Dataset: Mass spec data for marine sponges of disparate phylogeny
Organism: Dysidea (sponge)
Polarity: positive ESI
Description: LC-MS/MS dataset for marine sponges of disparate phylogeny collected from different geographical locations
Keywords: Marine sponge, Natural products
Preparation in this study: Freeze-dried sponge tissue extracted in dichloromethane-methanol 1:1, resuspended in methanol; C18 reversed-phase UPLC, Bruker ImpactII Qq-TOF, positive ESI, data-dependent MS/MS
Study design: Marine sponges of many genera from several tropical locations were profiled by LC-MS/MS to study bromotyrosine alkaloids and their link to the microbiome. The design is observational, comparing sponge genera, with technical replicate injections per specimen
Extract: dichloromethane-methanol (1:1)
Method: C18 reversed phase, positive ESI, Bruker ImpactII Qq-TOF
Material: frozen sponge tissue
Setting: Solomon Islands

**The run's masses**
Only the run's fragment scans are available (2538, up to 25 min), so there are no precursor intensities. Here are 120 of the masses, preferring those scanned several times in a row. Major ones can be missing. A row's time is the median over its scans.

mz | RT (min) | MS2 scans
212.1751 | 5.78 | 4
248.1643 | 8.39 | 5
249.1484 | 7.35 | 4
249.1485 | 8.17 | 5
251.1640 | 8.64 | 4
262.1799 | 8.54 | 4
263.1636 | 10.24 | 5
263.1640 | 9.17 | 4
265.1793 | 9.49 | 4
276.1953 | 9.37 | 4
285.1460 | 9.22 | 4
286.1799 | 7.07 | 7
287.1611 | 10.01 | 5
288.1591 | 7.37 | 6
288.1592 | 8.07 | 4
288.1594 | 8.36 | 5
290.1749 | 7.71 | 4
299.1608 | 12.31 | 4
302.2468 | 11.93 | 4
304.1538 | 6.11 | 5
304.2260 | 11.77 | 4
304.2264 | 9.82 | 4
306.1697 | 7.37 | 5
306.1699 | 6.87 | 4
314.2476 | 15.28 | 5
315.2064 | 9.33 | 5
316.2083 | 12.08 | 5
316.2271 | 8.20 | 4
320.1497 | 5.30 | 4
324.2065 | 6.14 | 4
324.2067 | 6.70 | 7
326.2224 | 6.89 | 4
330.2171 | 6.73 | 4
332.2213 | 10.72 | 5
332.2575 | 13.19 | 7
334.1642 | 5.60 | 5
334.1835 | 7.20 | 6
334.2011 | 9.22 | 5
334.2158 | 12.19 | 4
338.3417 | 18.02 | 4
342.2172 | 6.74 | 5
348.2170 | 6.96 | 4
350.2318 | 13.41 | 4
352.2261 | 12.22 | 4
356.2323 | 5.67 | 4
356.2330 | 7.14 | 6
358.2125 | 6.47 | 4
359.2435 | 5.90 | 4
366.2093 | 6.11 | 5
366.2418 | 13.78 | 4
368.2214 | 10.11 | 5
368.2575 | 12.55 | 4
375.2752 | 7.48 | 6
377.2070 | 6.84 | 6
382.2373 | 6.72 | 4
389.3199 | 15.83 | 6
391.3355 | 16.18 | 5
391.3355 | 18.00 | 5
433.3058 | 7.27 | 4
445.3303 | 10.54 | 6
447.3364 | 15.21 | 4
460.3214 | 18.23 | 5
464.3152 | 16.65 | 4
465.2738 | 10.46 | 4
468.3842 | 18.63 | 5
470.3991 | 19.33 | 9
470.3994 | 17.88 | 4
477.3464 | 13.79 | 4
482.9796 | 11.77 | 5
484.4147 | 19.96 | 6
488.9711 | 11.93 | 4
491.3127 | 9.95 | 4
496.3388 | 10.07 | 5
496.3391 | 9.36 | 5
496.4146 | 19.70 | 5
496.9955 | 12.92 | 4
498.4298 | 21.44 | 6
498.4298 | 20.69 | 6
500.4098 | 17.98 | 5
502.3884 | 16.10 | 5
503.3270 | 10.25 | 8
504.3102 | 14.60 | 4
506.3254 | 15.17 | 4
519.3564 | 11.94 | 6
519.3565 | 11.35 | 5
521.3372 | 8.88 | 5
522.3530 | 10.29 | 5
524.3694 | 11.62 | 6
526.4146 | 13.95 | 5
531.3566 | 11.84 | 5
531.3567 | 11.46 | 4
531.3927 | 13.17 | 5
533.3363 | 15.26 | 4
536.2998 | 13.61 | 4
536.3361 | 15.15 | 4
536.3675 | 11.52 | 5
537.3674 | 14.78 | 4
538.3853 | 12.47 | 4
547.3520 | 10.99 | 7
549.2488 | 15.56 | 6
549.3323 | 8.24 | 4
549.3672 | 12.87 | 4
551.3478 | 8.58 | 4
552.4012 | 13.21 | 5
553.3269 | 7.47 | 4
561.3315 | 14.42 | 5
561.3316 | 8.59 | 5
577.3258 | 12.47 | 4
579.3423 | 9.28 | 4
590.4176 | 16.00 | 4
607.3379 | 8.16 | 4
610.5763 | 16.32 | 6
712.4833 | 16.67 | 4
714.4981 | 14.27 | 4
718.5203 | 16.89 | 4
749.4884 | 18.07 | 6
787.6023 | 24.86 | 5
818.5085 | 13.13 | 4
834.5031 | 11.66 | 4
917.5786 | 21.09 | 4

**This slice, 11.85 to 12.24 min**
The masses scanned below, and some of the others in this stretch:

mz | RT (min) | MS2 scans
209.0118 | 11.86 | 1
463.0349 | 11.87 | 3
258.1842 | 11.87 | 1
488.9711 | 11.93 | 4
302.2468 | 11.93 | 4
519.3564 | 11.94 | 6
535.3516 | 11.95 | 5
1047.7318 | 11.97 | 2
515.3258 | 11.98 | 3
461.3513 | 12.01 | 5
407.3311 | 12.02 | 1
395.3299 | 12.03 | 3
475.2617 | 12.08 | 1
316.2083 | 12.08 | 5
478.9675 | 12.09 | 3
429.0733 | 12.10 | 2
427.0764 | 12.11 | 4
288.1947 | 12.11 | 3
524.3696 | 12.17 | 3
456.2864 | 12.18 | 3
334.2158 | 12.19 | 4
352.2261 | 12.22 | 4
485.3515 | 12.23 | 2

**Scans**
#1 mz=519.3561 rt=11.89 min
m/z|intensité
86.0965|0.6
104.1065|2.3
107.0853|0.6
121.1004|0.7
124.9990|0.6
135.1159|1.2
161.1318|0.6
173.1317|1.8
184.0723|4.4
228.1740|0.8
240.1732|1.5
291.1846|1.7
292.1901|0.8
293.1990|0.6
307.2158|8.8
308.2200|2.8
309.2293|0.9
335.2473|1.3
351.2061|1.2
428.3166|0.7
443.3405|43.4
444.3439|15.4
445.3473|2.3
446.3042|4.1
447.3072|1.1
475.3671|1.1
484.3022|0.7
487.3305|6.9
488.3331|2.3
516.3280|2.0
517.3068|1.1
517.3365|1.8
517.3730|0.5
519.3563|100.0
Ion formula probably C33H47N2O3+.
Fragment ions:
- 104.1065 C5H14NO+
- 173.1317 C13H17+
- 307.2158 C21H27N2+
- 443.3405 C31H43N2+ (loss of C2H4O3)
- 446.3042 C30H40NO2+ (loss of C3H7NO)
- 487.3305 C32H43N2O2+ (loss of CH4O)
- 519.3563 C33H47N2O3+ precursor

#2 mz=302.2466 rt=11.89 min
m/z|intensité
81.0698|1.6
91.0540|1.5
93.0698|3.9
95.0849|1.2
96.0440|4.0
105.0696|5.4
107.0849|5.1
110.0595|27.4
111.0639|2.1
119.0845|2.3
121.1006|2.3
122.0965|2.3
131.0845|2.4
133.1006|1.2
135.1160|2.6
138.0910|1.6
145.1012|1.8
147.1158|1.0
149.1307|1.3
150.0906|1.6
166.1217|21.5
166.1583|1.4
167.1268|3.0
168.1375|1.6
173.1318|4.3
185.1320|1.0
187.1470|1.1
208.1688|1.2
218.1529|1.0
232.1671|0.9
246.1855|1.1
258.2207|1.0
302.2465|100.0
Ion C20H32NO+, likely [M+H]+ of C20H31NO; structure open.
Fragment ions:
- 81.0698 C6H9+
- 91.0540 C7H7+
- 93.0698 C7H9+
- 95.0849 C7H11+
- 96.0440 C5H6NO+
- 105.0696 C8H9+ (loss of C12H23NO)
- 107.0849 C8H11+ (loss of C12H21NO)
- 110.0595 C6H8NO+ (loss of C14H24)
- 119.0845 C9H11+ (loss of C11H21NO)
- 122.0965 C8H12N+ (loss of C12H20O)
- 131.0845 C10H11+ (loss of C10H21NO)
- 133.1006 C10H13+ (loss of C10H19NO)
- 138.0910 C8H12NO+ (loss of C12H20)
- 145.1012 C11H13+ (loss of C9H19NO)
- 150.0906 C9H12NO+ (loss of C11H20)
- 166.1217 C10H16NO+ (loss of C10H16)
- 166.1583 C11H20N+ (loss of C9H12O)
- 168.1375 C10H18NO+ (loss of C10H14)
- 173.1318 C13H17+ (loss of C7H15NO)
- 208.1688 C13H22NO+ (loss of C7H10)
- 246.1855 C16H24NO+ (loss of C4H8)
- 302.2465 C20H32NO+ precursor

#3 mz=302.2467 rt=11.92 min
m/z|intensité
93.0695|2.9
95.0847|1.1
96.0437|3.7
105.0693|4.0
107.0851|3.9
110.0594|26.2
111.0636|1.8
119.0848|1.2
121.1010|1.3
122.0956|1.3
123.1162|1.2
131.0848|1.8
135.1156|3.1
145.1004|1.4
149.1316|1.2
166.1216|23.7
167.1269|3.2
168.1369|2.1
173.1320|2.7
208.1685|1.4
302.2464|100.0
Ion C20H32NO+, likely [M+H]+ of C20H31NO; structure open.
Fragment ions:
- 93.0695 C7H9+
- 95.0847 C7H11+
- 96.0437 C5H6NO+
- 105.0693 C8H9+ (loss of C12H23NO)
- 107.0851 C8H11+ (loss of C12H21NO)
- 110.0594 C6H8NO+ (loss of C14H24)
- 119.0848 C9H11+ (loss of C11H21NO)
- 122.0956 C8H12N+ (loss of C12H20O)
- 123.1162 C9H15+ (loss of C11H17NO)
- 131.0848 C10H11+ (loss of C10H21NO)
- 145.1004 C11H13+ (loss of C9H19NO)
- 149.1316 C11H17+ (loss of C9H15NO)
- 166.1216 C10H16NO+ (loss of C10H16)
- 173.1320 C13H17+ (loss of C7H15NO)
- 208.1685 C13H22NO+ (loss of C7H10)
- 302.2464 C20H32NO+ precursor

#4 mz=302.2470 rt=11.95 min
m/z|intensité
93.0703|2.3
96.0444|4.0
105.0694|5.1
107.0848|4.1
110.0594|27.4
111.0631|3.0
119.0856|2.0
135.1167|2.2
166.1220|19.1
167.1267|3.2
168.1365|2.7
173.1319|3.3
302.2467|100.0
The ion is C20H32NO+.
Fragment ions:
- 93.0703 C7H9+
- 96.0444 C5H6NO+
- 105.0694 C8H9+ (loss of C12H23NO)
- 107.0848 C8H11+ (loss of C12H21NO)
- 110.0594 C6H8NO+ (loss of C14H24)
- 119.0856 C9H11+ (loss of C11H21NO)
- 166.1220 C10H16NO+ (loss of C10H16)
- 173.1319 C13H17+ (loss of C7H15NO)
- 302.2467 C20H32NO+ precursor

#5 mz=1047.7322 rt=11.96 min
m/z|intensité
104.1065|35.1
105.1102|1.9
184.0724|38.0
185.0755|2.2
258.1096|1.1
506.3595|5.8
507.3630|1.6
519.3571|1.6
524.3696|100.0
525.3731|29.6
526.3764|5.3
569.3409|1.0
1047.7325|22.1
The ion is C52H109N2O14P2+. Some main peaks are unassigned, so the spectrum may be mixed.

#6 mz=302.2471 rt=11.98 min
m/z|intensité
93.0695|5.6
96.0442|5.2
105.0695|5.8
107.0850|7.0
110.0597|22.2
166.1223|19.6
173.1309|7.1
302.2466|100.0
Ion C20H32NO+, likely [M+H]+ of C20H31NO; structure open.
Fragment ions:
- 93.0695 C7H9+
- 96.0442 C5H6NO+
- 105.0695 C8H9+ (loss of C12H23NO)
- 107.0850 C8H11+ (loss of C12H21NO)
- 110.0597 C6H8NO+ (loss of C14H24)
- 166.1223 C10H16NO+ (loss of C10H16)
- 302.2466 C20H32NO+ precursor

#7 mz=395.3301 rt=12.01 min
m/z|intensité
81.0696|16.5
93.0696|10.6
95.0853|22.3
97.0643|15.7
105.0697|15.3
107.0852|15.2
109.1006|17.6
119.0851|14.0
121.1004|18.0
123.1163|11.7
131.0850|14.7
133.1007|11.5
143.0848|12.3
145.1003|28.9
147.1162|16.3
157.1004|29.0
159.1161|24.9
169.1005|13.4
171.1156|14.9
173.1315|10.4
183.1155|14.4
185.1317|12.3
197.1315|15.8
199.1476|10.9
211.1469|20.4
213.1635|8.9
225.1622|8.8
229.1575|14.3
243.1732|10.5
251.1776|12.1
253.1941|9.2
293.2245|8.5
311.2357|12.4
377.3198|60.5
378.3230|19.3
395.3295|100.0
The ion is C28H43O+. Class: Steroids and steroid derivatives.
Candidates, with the chance of each:
- CC(C)C(C)C=CC(C)C1CCC2C3=CC=C4CC(O)C=CC4(C)C3CCC21C as [M+H]+: 0.08
- 1alpha-hydroxyvitamin D2, C=C1C(=CC=C2CCCC3(C)C2CCC3C(C)C=CC(C)C(C)C)CC(O)CC1O as [M+H-H2O]+: 0.04
- none of these: 0.88
Fragment ions:
- 81.0696 C6H9+
- 93.0696 C7H9+
- 95.0853 C7H11+
- 97.0643 C6H9O+
- 105.0697 C8H9+
- 107.0852 C8H11+
- 109.1006 C8H13+
- 119.0851 C9H11+
- 123.1163 C9H15+
- 131.0850 C10H11+
- 133.1007 C10H13+
- 143.0848 C11H11+
- 145.1003 C11H13+
- 147.1162 C11H15+
- 157.1004 C12H13+
- 159.1161 C12H15+
- 169.1005 C13H13+
- 171.1156 C13H15+
- 173.1315 C13H17+
- 183.1155 C14H15+
- 185.1317 C14H17+
- 197.1315 C15H17+ (loss of C13H26O)
- 199.1476 C15H19+ (loss of C13H24O)
- 211.1469 C16H19+ (loss of C12H24O)
- 213.1635 C16H21+ (loss of C12H22O)
- 229.1575 C16H21O+ (loss of C12H22)
- 243.1732 C17H23O+ (loss of C11H20)
- 253.1941 C19H25+ (loss of C9H18O)
- 293.2245 C22H29+ (loss of C6H14O)
- 311.2357 C22H31O+ (loss of C6H12)
- 377.3198 C28H41+ (loss of H2O)
- 395.3295 C28H43O+ precursor

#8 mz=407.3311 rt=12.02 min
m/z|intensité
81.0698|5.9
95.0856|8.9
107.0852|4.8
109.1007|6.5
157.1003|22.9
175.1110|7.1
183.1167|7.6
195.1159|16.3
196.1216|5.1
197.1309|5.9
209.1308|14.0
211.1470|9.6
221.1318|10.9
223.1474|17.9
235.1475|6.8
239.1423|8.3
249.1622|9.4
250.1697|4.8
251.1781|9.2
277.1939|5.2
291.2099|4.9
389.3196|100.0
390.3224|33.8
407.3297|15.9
Ion formula probably C29H43O+. Class: Steroids and steroid derivatives.
Fragment ions:
- 81.0698 C6H9+
- 95.0856 C7H11+
- 107.0852 C8H11+
- 109.1007 C8H13+
- 157.1003 C12H13+
- 175.1110 C12H15O+
- 183.1167 C14H15+
- 195.1159 C15H15+
- 211.1470 C16H19+ (loss of C13H24O)
- 221.1318 C17H17+ (loss of C12H26O)
- 223.1474 C17H19+ (loss of C12H24O)
- 235.1475 C18H19+ (loss of C11H24O)
- 239.1423 C17H19O+ (loss of C12H24)
- 249.1622 C19H21+ (loss of C10H22O)
- 251.1781 C19H23+ (loss of C10H20O)
- 277.1939 C21H25+ (loss of C8H18O)
- 291.2099 C22H27+ (loss of C7H16O)
- 389.3196 C29H41+ (loss of H2O)
- 407.3297 C29H43O+ precursor

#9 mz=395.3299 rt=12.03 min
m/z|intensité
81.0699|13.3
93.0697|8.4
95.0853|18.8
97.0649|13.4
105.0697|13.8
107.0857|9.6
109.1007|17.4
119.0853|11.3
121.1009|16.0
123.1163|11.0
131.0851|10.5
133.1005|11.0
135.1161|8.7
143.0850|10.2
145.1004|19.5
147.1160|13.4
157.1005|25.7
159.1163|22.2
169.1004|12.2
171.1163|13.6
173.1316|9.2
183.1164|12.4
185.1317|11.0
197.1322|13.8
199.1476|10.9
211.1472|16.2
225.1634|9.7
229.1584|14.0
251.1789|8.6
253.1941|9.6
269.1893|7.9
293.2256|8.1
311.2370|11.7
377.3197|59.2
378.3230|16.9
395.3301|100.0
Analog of Ergosterol (CC(C)C(C)C=CC(C)C1CCC2C3=CC=C4CC(O)CCC4(C)C3CCC21C); mass difference -2.0157, -H2. Likely C28H42O, observed as [M+H]+. Likely change: two fewer hydrogens (one more ring or double bond). Treat the relationship as a lead only.
Fragment ions:
- 81.0699 C6H9+
- 93.0697 C7H9+
- 95.0853 C7H11+
- 105.0697 C8H9+
- 107.0857 C8H11+
- 109.1007 C8H13+
- 119.0853 C9H11+
- 123.1163 C9H15+
- 131.0851 C10H11+
- 133.1005 C10H13+
- 143.0850 C11H11+
- 145.1004 C11H13+
- 147.1160 C11H15+
- 157.1005 C12H13+
- 159.1163 C12H15+
- 169.1004 C13H13+
- 171.1163 C13H15+
- 173.1316 C13H17+
- 183.1164 C14H15+
- 185.1317 C14H17+
- 197.1322 C15H17+ (loss of C13H26O)
- 199.1476 C15H19+ (loss of C13H24O)
- 211.1472 C16H19+ (loss of C12H24O)
- 225.1634 C17H21+ (loss of C11H22O)
- 229.1584 C16H21O+ (loss of C12H22)
- 251.1789 C19H23+ (loss of C9H20O)
- 253.1941 C19H25+ (loss of C9H18O)
- 269.1893 C19H25O+ (loss of C9H18)
- 293.2256 C22H29+ (loss of C6H14O)
- 311.2370 C22H31O+ (loss of C6H12)
- 377.3197 C28H41+ (loss of H2O)
- 395.3301 C28H43O+ precursor

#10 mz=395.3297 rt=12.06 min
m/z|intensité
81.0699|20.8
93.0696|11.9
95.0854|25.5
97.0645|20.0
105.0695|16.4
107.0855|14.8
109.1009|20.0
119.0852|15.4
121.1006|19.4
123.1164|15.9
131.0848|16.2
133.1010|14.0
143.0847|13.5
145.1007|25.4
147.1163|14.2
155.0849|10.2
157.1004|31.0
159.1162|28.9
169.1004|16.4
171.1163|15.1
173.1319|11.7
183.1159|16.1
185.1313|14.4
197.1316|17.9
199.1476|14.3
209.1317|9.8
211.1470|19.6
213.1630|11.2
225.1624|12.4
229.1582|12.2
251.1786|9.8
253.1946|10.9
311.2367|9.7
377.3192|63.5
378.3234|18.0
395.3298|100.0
The ion is C28H43O+. Class: Steroids and steroid derivatives.
Fragment ions:
- 81.0699 C6H9+
- 93.0696 C7H9+
- 95.0854 C7H11+
- 97.0645 C6H9O+
- 105.0695 C8H9+
- 107.0855 C8H11+
- 109.1009 C8H13+
- 119.0852 C9H11+
- 123.1164 C9H15+
- 131.0848 C10H11+
- 133.1010 C10H13+
- 143.0847 C11H11+
- 145.1007 C11H13+
- 147.1163 C11H15+
- 155.0849 C12H11+
- 157.1004 C12H13+
- 159.1162 C12H15+
- 169.1004 C13H13+
- 171.1163 C13H15+
- 173.1319 C13H17+
- 183.1159 C14H15+
- 185.1313 C14H17+
- 197.1316 C15H17+ (loss of C13H26O)
- 199.1476 C15H19+ (loss of C13H24O)
- 209.1317 C16H17+ (loss of C12H26O)
- 211.1470 C16H19+ (loss of C12H24O)
- 213.1630 C16H21+ (loss of C12H22O)
- 225.1624 C17H21+ (loss of C11H22O)
- 229.1582 C16H21O+ (loss of C12H22)
- 251.1786 C19H23+ (loss of C9H20O)
- 253.1946 C19H25+ (loss of C9H18O)
- 311.2367 C22H31O+ (loss of C6H12)
- 377.3192 C28H41+ (loss of H2O)
- 395.3298 C28H43O+ precursor

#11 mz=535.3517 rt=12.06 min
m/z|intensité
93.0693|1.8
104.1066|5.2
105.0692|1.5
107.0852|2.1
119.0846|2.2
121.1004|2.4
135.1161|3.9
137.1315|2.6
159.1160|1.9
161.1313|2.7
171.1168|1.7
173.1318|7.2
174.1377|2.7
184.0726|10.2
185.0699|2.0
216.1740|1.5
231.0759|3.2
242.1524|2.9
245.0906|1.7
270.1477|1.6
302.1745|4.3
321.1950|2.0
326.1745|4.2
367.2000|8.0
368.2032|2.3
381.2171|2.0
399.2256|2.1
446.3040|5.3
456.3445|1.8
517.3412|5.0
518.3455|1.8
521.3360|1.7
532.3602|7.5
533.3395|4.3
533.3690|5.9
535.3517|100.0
Neutral losses: H2O to 517.3412. By mass alone: 173.1318 C13H17+, 171.1168 C13H15+, 159.1160 C12H15+, 137.1315 C10H17+, 119.0846 C9H11+, 107.0852 C8H11+, 105.0692 C8H9+, 104.1066 C5H14NO+, 93.0693 C7H9+.

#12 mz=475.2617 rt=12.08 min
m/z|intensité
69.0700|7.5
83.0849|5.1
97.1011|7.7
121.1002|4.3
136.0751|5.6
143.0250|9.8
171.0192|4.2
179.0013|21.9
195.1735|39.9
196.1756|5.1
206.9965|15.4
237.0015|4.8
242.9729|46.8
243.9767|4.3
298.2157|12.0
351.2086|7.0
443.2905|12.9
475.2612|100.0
By mass alone: 97.1011 C7H13+, 83.0849 C6H11+, 69.0700 C5H9+.

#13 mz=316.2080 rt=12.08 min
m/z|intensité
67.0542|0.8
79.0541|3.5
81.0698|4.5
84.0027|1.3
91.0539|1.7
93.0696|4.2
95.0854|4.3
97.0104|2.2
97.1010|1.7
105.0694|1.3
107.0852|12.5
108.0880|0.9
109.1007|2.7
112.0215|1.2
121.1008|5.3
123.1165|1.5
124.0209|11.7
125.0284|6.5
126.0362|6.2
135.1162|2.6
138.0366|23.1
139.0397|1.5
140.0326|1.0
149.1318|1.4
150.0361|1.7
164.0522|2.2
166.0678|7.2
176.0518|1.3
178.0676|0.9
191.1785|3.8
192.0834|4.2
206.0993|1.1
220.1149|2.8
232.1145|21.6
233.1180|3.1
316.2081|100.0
Ion formula probably C20H30NS+.
Fragment ions:
- 79.0541 C6H7+
- 81.0698 C6H9+
- 91.0539 C7H7+
- 93.0696 C7H9+
- 95.0854 C7H11+
- 97.0104 C5H5S+
- 97.1010 C7H13+
- 105.0694 C8H9+
- 107.0852 C8H11+
- 109.1007 C8H13+
- 112.0215 C5H6NS+
- 123.1165 C9H15+ (loss of C11H15NS)
- 124.0209 C6H6NS+ (loss of C14H24)
- 125.0284 C6H7NS+•
- 126.0362 C6H8NS+ (loss of C14H22)
- 138.0366 C7H8NS+ (loss of C13H22)
- 149.1318 C11H17+ (loss of C9H13NS)
- 150.0361 C8H8NS+ (loss of C12H22)
- 164.0522 C9H10NS+ (loss of C11H20)
- 166.0678 C9H12NS+ (loss of C11H18)
- 176.0518 C10H10NS+ (loss of C10H20)
- 191.1785 C14H23+ (loss of C6H7NS)
- 192.0834 C11H14NS+ (loss of C9H16)
- 206.0993 C12H16NS+ (loss of C8H14)
- 220.1149 C13H18NS+ (loss of C7H12)
- 232.1145 C14H18NS+ (loss of C6H12)
- 316.2081 C20H30NS+ precursor

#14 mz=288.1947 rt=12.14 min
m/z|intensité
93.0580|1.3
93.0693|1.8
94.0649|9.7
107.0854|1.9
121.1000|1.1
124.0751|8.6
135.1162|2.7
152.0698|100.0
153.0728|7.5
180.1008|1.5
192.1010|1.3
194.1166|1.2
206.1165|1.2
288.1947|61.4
The ion is C18H26NO2+.
Fragment ions:
- 94.0649 C6H8N+ (loss of C12H18O2)
- 124.0751 C7H10NO+ (loss of C11H16O)
- 152.0698 C8H10NO2+ (loss of C10H16)
- 288.1947 C18H26NO2+ precursor

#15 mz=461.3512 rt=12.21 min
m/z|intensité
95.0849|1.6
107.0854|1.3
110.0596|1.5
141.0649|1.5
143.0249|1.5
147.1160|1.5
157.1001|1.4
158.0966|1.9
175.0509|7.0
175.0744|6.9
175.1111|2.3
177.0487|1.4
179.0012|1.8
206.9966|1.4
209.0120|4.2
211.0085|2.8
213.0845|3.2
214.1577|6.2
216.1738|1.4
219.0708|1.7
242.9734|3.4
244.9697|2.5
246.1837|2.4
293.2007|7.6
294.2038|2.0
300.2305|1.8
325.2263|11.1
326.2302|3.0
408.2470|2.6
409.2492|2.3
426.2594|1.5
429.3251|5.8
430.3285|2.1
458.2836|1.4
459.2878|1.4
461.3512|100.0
Neutral losses: CH4O to 429.3251. By mass alone: 158.0966 C11H12N+, 157.1001 C12H13+, 147.1160 C11H15+, 141.0649 C6H9N2O2+, 107.0854 C8H11+, 95.0849 C7H11+.

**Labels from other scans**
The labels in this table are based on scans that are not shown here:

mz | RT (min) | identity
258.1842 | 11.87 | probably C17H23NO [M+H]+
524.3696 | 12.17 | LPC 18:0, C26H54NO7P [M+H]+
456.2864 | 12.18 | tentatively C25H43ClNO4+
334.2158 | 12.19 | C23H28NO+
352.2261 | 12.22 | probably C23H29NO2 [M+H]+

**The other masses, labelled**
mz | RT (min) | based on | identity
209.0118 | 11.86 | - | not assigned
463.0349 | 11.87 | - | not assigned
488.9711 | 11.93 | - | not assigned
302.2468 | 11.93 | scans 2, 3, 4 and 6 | probably C20H31NO [M+H]+
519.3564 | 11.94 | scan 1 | tentatively C33H47N2O3+
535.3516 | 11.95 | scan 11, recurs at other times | not assigned (perhaps background, or a peak's tail)
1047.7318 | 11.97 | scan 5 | probably C52H109N2O14P2+ (the spectrum may be mixed)
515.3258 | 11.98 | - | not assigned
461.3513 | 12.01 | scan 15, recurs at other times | not assigned (perhaps background, or a peak's tail)
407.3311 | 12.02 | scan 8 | tentatively C29H43O+
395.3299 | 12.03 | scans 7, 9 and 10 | probably C28H42O [M+H]+
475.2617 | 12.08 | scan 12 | not assigned
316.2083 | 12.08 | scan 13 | tentatively C20H30NS+
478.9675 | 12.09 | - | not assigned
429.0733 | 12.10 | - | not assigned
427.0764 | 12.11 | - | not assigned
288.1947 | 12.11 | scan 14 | C18H26NO2+
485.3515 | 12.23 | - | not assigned